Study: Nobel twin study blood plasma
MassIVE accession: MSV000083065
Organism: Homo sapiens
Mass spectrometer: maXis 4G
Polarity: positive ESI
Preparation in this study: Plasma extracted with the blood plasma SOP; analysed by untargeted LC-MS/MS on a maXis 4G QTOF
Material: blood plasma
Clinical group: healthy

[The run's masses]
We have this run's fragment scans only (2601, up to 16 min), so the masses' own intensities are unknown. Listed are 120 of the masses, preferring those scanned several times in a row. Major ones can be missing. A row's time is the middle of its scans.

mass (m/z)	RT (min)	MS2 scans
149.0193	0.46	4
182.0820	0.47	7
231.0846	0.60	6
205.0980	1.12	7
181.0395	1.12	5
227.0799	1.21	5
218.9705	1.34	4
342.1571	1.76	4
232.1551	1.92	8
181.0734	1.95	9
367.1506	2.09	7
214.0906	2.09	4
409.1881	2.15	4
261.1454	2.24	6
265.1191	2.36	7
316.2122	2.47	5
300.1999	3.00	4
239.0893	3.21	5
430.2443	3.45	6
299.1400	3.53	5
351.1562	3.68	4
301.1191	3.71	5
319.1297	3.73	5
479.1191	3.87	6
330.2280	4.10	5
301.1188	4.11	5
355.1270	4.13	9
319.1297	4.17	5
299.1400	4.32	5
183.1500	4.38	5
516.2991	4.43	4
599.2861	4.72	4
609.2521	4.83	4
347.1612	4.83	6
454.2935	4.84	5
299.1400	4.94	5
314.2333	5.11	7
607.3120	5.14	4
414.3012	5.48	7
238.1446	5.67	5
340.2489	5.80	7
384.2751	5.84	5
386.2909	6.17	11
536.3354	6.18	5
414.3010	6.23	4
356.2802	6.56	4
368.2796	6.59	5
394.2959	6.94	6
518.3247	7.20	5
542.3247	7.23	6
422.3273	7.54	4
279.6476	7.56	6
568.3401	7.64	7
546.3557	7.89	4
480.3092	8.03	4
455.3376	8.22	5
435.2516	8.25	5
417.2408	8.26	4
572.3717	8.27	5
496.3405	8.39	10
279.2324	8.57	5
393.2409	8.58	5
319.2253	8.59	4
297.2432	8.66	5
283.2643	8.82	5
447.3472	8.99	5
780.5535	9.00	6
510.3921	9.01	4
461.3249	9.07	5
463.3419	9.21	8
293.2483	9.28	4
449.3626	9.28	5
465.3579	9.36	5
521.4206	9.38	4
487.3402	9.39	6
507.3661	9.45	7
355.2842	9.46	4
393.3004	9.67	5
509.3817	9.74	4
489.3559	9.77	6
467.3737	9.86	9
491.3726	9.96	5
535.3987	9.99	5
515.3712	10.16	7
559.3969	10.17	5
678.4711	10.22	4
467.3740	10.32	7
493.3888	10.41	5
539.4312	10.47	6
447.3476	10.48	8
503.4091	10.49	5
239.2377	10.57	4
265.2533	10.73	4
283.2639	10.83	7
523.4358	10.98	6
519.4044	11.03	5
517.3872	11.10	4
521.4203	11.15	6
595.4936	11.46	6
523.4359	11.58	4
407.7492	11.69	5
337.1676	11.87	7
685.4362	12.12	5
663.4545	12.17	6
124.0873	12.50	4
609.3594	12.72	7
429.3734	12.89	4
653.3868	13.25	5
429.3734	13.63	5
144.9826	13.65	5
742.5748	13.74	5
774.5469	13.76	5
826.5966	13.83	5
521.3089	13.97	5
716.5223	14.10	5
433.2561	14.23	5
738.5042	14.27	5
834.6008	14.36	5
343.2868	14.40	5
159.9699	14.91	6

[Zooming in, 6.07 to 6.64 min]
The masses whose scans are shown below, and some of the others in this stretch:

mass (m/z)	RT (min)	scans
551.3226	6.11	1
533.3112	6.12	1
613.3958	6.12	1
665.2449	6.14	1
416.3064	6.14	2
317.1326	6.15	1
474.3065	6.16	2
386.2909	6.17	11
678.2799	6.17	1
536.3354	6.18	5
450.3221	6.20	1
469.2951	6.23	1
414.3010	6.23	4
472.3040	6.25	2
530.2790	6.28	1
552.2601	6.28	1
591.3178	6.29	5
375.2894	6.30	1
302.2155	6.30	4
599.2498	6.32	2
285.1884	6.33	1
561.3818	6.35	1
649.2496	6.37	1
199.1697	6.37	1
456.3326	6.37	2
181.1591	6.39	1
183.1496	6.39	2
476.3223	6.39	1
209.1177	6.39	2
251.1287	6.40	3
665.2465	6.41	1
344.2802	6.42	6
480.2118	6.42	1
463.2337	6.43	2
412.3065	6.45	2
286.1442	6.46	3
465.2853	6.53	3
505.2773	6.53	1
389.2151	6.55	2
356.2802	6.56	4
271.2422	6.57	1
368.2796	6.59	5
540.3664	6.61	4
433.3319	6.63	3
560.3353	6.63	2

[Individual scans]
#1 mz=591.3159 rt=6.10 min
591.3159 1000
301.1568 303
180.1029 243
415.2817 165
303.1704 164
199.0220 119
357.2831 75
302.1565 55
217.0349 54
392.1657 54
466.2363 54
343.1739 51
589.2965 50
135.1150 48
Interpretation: Ion formula probably C30H48NaO10+. This scan alone may not settle the call.
Possible structures for C30H48O10 [M+Na]+ (probability): 12% hyodeoxycholate 6-O-(beta-glucuronate), CC(CCC(=O)O)C1CCC2C3CC(OC4OC(C(=O)O)C(O)C(O)C4O)C4CC(O)CCC4(C)C3CCC12C | 6% chenodeoxycholoyl-24-O-(beta-glucuronate), CC(CCC(=O)OC1OC(C(=O)O)C(O)C(O)C1O)C1CCC2C3C(O)CC4CC(O)CCC4(C)C3CCC12C | 3% deoxycholoyl-24-O-(beta-glucuronate), CC(CCC(=O)OC1OC(C(=O)O)C(O)C(O)C1O)C1CCC2C3CCC4CC(O)CCC4(C)C3CC(O)C12C | 79% not listed
Peaks: m/z 199.0220 C6H8NaO6+ | m/z 217.0349 C8H9O7+ | m/z 343.1739 C15H28NaO7+ | m/z 415.2817 C24H40NaO4+ | m/z 591.3159 precursor

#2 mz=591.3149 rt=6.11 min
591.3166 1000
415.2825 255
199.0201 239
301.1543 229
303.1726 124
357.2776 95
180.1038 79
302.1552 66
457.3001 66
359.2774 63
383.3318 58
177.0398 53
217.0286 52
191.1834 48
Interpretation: Precursor loses C6H8O6 to 415.2825. Formula: undetermined. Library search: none.

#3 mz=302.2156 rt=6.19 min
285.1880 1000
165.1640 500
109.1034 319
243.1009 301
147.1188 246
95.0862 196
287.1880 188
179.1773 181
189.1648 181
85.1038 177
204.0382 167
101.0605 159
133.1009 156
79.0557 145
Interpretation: Ion formula probably C16H32NO2S+.

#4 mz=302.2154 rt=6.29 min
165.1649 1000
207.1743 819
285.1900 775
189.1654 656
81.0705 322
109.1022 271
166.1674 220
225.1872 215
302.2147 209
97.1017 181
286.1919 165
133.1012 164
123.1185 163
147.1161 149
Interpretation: Composition C16H32NO2S+; not identified further. Class: Fatty Acyls.
Peaks: m/z 81.0705 C6H9+ | m/z 97.1017 C7H13+ | m/z 109.1022 C8H13+ | m/z 133.1012 C10H13+ | m/z 165.1649 C12H21+ | m/z 189.1654 C14H21+ | m/z 207.1743 C14H23O+ | m/z 225.1872 C14H25O2+ | m/z 285.1900 C16H29O2S+ | m/z 302.2147 precursor

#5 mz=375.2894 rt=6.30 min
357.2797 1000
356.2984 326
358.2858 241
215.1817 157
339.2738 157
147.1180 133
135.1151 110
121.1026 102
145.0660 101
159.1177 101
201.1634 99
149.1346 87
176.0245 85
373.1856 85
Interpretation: Composition C24H39O3+; not identified further. Class: Steroids and steroid derivatives.
Peaks: m/z 121.1026 C9H13+ | m/z 145.0660 C10H9O+ | m/z 147.1180 C11H15+ | m/z 159.1177 C12H15+ | m/z 201.1634 C15H21+ | m/z 215.1817 C16H23+ | m/z 357.2797 C24H37O2+

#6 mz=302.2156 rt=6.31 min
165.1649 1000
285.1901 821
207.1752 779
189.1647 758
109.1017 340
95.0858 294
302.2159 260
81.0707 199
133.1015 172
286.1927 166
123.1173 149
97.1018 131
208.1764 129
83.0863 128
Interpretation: Composition C16H32NO2S+; not identified further. Class: Fatty Acyls.
Peaks: m/z 81.0707 C6H9+ | m/z 83.0863 C6H11+ | m/z 95.0858 C7H11+ | m/z 97.1018 C7H13+ | m/z 109.1017 C8H13+ | m/z 123.1173 C9H15+ | m/z 133.1015 C10H13+ | m/z 165.1649 C12H21+ | m/z 189.1647 C14H21+ | m/z 207.1752 C14H23O+ | m/z 285.1901 C16H29O2S+ | m/z 302.2159 precursor

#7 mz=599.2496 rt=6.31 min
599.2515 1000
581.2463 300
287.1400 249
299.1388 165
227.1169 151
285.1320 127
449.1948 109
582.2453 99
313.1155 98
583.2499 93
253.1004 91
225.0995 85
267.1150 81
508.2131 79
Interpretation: C33H35N4O7+; most likely C33H34N4O7 as [M+H]+. No structure assigned. Class: Tetrapyrroles and derivatives.
Possible structures for C33H34N4O7 [M+H]+ (probability): 22% C=CC1=C(C)C(=Cc2[nH]c(C(=O)c3[nH]c(C=C4NC(=O)C(C)=C4C=C)c(C)c3CCC(=O)O)c(CCC(=O)O)c2C)NC1=O | 3% C=CC1=C(C)C(=Cc2[nH]c(C=c3[nH]c(=CC4=NC(=O)C(C)=C4C4CO4)c(C)c3CCC(=O)O)c(CCC(=O)O)c2C)NC1=O (in silico) | 3% C=CC1=C(C)C(=O)NC1=Cc1[nH]c(C=c2[nH]c(=CC3=NC(=O)C(C4CO4)=C3C)c(C)c2CCC(=O)O)c(CCC(=O)O)c1C (in silico) | 72% not listed
Peaks: m/z 225.0995 C9H13N4O3+ | m/z 227.1169 C11H17NO4+• | m/z 267.1150 C16H15N2O2+ | m/z 285.1320 C12H19N3O5+• | m/z 287.1400 C16H19N2O3+ | m/z 299.1388 C17H19N2O3+ | m/z 313.1155 C12H17N4O6+ | m/z 449.1948 C25H27N3O5+•

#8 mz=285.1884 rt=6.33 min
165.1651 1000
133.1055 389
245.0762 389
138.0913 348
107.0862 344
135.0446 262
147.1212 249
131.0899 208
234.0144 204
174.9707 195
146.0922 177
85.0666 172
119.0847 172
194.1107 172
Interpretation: Ion formula probably C16H29O2S+. This scan alone may not settle the call.

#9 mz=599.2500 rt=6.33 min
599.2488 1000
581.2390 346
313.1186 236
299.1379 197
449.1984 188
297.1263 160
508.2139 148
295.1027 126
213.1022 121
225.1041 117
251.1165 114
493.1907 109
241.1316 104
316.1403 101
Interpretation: Ion formula probably C33H35N4O7+.
Peaks: m/z 213.1022 C13H13N2O+ | m/z 225.1041 C14H13N2O+ | m/z 241.1316 C10H17N4O3+ | m/z 297.1263 C17H17N2O3+ | m/z 313.1186 C17H17N2O4+ | m/z 316.1403 C14H22NO7+ | m/z 493.1907 C29H25N4O4+ | m/z 508.2139 C32H30NO5+ | m/z 581.2390 C33H33N4O6+ | m/z 599.2488 precursor

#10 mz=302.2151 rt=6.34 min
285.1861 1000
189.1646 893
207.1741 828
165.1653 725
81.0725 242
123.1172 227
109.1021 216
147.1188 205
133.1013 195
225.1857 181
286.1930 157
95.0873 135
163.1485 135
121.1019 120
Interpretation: Composition C16H32NO2S+; not identified further.
Peaks: m/z 109.1021 C8H13+ | m/z 121.1019 C9H13+ | m/z 123.1172 C9H15+ | m/z 133.1013 C10H13+ | m/z 163.1485 C12H19+ | m/z 165.1653 C12H21+ | m/z 189.1646 C14H21+ | m/z 207.1741 C14H23O+ | m/z 225.1857 C14H25O2+

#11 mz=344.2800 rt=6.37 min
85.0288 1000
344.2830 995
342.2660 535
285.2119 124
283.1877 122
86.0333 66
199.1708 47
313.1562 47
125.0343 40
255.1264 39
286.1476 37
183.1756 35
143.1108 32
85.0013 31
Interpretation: Composition C19H38NO4+; not identified further. Class: Fatty Acyls.
Peaks: m/z 85.0288 C4H5O2+ | m/z 199.1708 C12H23O2+ | m/z 344.2830 precursor

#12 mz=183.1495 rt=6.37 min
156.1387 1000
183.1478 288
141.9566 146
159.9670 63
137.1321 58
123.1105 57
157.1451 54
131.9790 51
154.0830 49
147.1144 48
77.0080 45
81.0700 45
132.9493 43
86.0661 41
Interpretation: C10H19N2O+; most likely C10H18N2O as [M+H]+. No structure assigned. This scan alone may not settle the call.
Peaks: m/z 81.0700 C6H9+ | m/z 156.1387 C9H18NO+ | m/z 183.1478 precursor

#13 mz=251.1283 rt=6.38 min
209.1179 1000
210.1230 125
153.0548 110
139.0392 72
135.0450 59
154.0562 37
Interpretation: C14H19O4+; most likely C14H18O4 as [M+H]+. No structure assigned.
Peaks: m/z 135.0450 C8H7O2+ | m/z 139.0392 C7H7O3+ | m/z 153.0548 C8H9O3+ | m/z 209.1179 C12H17O3+

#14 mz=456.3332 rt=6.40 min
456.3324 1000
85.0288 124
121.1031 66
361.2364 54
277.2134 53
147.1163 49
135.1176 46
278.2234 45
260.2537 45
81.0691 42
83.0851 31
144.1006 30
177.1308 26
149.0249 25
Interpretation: Ion formula probably C25H46NO6+. This scan alone may not settle the call.

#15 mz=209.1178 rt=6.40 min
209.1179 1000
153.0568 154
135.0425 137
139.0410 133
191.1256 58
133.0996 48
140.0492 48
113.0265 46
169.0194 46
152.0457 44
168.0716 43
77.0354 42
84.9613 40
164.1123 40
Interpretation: Ion formula probably C12H17O3+.

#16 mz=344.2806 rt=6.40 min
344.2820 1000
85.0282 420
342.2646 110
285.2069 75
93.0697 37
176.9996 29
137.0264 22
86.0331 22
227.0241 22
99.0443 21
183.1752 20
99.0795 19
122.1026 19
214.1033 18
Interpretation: Composition C19H38NO4+; not identified further. Class: Fatty Acyls.
Peaks: m/z 85.0282 C4H5O2+ | m/z 93.0697 C7H9+ | m/z 99.0443 C5H7O2+ | m/z 183.1752 C12H23O+ | m/z 285.2069 C16H29O4+ | m/z 344.2820 precursor

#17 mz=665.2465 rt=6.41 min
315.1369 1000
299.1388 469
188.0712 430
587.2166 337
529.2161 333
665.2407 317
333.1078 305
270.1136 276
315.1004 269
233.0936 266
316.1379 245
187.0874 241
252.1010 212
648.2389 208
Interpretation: Formula: undetermined. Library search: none.

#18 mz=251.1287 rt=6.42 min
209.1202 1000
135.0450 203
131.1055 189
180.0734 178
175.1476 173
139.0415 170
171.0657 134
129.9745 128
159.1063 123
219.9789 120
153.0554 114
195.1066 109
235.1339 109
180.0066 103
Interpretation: C14H19O4+; most likely C14H18O4 as [M+H]+. No structure assigned. Much of the strong signal is not assigned to this ion.

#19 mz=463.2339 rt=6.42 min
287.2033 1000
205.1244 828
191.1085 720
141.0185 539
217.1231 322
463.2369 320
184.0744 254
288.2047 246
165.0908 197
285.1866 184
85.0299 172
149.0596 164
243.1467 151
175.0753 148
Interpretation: Composition C25H35O8+; not identified further.
Peaks: m/z 141.0185 C6H5O4+ | m/z 149.0596 C9H9O2+ | m/z 165.0908 C10H13O2+ | m/z 175.0753 C11H11O2+ | m/z 191.1085 C12H15O2+ | m/z 205.1244 C13H17O2+ | m/z 217.1231 C14H17O2+ | m/z 285.1866 C19H25O2+ | m/z 287.2033 C19H27O2+ | m/z 463.2369 precursor

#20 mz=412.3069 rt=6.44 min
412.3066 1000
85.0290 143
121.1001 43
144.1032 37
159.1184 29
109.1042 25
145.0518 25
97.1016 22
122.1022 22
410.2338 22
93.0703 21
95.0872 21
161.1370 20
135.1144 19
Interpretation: acylcarnitine; CAR 16:2;O; C23H41NO5; [M+H]+.
Peaks: m/z 85.0290 C4H5O2+ | m/z 93.0703 C7H9+ | m/z 97.1016 C7H13+ | m/z 144.1032 C7H14NO2+ | m/z 145.0518 C9H7NO+• | m/z 159.1184 C12H15+ | m/z 412.3066 precursor

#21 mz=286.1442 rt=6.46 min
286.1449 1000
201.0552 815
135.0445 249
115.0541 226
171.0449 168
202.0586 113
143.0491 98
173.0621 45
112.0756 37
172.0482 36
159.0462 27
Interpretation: [M+H]+, C17H19NO3, O=C(C=CC=Cc1ccc2c(c1)OCO2)N1CCCCC1, Piperine [level 2]. Class: Alkaloids and derivatives.
Peaks: m/z 112.0756 C6H10NO+ (piece *C(=O)N1CCCCC1) | m/z 115.0541 C9H7+ | m/z 135.0445 C8H7O2+ | m/z 143.0491 C10H7O+ | m/z 171.0449 C11H7O2+ | m/z 201.0552 C12H9O3+ (piece *C(=O)C=CC=Cc1ccc2c(c1)OCO2) | m/z 286.1449 precursor

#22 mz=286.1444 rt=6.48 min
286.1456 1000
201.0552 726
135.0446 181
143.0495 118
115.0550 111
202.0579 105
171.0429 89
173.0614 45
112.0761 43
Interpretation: [M+H]+, C17H19NO3, O=C(C=CC=Cc1ccc2c(c1)OCO2)N1CCCCC1, Piperine [level 2]. Compound class: Alkaloids and derivatives.
Peaks: m/z 112.0761 C6H10NO+ (piece *C(=O)N1CCCCC1) | m/z 115.0550 C9H7+ | m/z 135.0446 C8H7O2+ | m/z 143.0495 C10H7O+ | m/z 173.0614 C11H9O2+ (piece *C=CC=Cc1ccc2c(c1)OCO2) | m/z 201.0552 C12H9O3+ (piece *C(=O)C=CC=Cc1ccc2c(c1)OCO2) | m/z 286.1456 precursor

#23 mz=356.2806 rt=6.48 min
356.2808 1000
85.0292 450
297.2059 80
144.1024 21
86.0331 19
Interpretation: [M+H]+ of CAR 13:1, C20H37NO4 (rule-based lipid annotation).
Peaks: m/z 85.0292 C4H5O2+ | m/z 144.1024 C7H14NO2+ | m/z 297.2059 C17H29O4+ | m/z 356.2808 precursor

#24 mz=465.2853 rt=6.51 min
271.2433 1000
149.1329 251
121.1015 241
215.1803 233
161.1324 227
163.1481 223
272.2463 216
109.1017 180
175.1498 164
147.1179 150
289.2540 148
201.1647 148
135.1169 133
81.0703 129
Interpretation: Composition C26H41O7+; not identified further.
Peaks: m/z 81.0703 C6H9+ | m/z 109.1017 C8H13+ | m/z 121.1015 C9H13+ | m/z 135.1169 C10H15+ | m/z 147.1179 C11H15+ | m/z 149.1329 C11H17+ | m/z 161.1324 C12H17+ | m/z 163.1481 C12H19+ | m/z 175.1498 C13H19+ | m/z 201.1647 C15H21+ | m/z 215.1803 C16H23+ | m/z 271.2433 C20H31+ | m/z 289.2540 C20H33O+

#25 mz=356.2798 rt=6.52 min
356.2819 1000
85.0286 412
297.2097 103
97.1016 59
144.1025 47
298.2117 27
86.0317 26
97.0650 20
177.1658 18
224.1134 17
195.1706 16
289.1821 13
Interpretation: Lipid: CAR 13:1 (C20H37NO4, [M+H]+).
Peaks: m/z 85.0286 C4H5O2+ | m/z 97.0650 C6H9O+ | m/z 97.1016 C7H13+ | m/z 144.1025 C7H14NO2+ | m/z 356.2819 precursor

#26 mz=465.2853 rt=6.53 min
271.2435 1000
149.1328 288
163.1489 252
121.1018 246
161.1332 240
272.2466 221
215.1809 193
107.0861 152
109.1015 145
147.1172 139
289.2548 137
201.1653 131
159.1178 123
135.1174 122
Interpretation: Composition C26H41O7+; not identified further.
Peaks: m/z 107.0861 C8H11+ | m/z 109.1015 C8H13+ | m/z 121.1018 C9H13+ | m/z 135.1174 C10H15+ | m/z 147.1172 C11H15+ | m/z 149.1328 C11H17+ | m/z 159.1178 C12H15+ | m/z 161.1332 C12H17+ | m/z 163.1489 C12H19+ | m/z 201.1653 C15H21+ | m/z 215.1809 C16H23+ | m/z 271.2435 C20H31+ | m/z 289.2548 C20H33O+

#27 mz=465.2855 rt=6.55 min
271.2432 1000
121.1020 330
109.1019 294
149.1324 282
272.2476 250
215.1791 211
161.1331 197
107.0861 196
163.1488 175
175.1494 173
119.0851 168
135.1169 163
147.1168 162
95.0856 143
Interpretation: Composition C26H41O7+; not identified further.
Peaks: m/z 95.0856 C7H11+ | m/z 107.0861 C8H11+ | m/z 109.1019 C8H13+ | m/z 119.0851 C9H11+ | m/z 121.1020 C9H13+ | m/z 135.1169 C10H15+ | m/z 147.1168 C11H15+ | m/z 149.1324 C11H17+ | m/z 161.1331 C12H17+ | m/z 163.1488 C12H19+ | m/z 175.1494 C13H19+ | m/z 215.1791 C16H23+ | m/z 271.2432 C20H31+

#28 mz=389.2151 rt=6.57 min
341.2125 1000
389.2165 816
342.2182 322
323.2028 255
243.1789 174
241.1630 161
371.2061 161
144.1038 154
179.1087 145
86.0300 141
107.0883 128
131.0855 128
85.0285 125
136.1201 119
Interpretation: Ion formula probably C23H33O3S+. Class: Steroids and steroid derivatives.
Possible structures for C23H32O3S [M+H]+ (probability): 38% 7-thiomethylspironolactone, CSC1CC2=CC(=O)CCC2(C)C2CCC3(C)C(CCC34CCC(=O)O4)C12 | 62% not listed
Peaks: m/z 85.0285 C4H5O2+ | m/z 131.0855 C10H11+ | m/z 241.1630 C14H25OS+ | m/z 243.1789 C14H27OS+ | m/z 323.2028 C22H27O2+ | m/z 341.2125 C22H29O3+ | m/z 371.2061 C23H31O2S+ | m/z 389.2165 precursor

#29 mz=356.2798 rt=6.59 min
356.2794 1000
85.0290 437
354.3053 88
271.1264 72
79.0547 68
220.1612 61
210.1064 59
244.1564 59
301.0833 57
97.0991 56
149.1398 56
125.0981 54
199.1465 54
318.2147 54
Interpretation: Ion formula probably C20H38NO4+.

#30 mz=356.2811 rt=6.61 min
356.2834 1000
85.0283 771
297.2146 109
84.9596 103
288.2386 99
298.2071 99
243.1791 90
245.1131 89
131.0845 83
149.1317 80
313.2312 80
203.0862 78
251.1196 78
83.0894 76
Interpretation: Ion formula probably C20H38NO4+.

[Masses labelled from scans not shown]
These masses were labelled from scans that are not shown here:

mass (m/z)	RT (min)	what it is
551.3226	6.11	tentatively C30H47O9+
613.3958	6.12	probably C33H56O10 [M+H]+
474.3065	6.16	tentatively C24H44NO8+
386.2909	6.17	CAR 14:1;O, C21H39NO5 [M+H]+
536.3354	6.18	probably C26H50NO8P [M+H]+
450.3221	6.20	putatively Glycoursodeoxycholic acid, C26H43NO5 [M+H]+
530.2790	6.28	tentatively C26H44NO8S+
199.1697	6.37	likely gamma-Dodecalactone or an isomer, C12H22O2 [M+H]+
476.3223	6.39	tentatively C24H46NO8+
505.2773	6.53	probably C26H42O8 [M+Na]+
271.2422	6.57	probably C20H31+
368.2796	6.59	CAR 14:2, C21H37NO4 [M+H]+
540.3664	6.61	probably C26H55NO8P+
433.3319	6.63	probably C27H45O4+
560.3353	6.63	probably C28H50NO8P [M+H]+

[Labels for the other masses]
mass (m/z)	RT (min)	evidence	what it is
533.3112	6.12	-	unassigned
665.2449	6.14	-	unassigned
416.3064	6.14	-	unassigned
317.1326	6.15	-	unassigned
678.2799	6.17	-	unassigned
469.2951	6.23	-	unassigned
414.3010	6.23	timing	probably [M+H-2H2O]+ of the molecule that gives 450.3221 (putatively Glycoursodeoxycholic acid)
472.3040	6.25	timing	probably [M+Na]+ of the molecule that gives 450.3221 (putatively Glycoursodeoxycholic acid)
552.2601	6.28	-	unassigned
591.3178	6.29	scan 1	tentatively C30H48NaO10+
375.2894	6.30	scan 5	C24H39O3+
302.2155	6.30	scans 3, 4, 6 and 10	tentatively C16H32NO2S+
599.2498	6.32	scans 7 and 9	probably C33H34N4O7 [M+H]+
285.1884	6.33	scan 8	tentatively C16H29O2S+
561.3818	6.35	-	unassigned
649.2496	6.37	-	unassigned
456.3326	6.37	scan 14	tentatively C25H46NO6+
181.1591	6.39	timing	probably [M+H-H2O]+ of the molecule that gives 199.1697 (likely gamma-Dodecalactone or an isomer)
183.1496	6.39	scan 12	probably C10H18N2O [M+H]+
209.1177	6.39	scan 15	tentatively C12H17O3+
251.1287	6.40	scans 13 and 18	probably C14H18O4 [M+H]+
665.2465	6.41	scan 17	unassigned
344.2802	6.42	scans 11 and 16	C19H38NO4+
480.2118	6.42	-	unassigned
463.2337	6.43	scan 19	C25H35O8+
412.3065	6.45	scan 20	CAR 16:2;O, C23H41NO5 [M+H]+
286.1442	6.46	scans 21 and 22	putatively Piperine, C17H19NO3 [M+H]+
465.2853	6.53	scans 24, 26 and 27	C26H41O7+
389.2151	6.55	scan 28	tentatively C23H33O3S+
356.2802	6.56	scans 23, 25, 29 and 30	CAR 13:1, C20H37NO4 [M+H]+

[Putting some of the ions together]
- At 6.20 min, 3 masses probably come from one molecule, putatively Glycoursodeoxycholic acid (C26H43NO5): 450.3221 [M+H]+, 472.3040 [M+Na]+ and 414.3010 [M+H-2H2O]+.
- At 6.37 min, 2 masses probably come from one molecule, likely gamma-Dodecalactone or an isomer (C12H22O2): 199.1697 [M+H]+ and 181.1591 [M+H-H2O]+.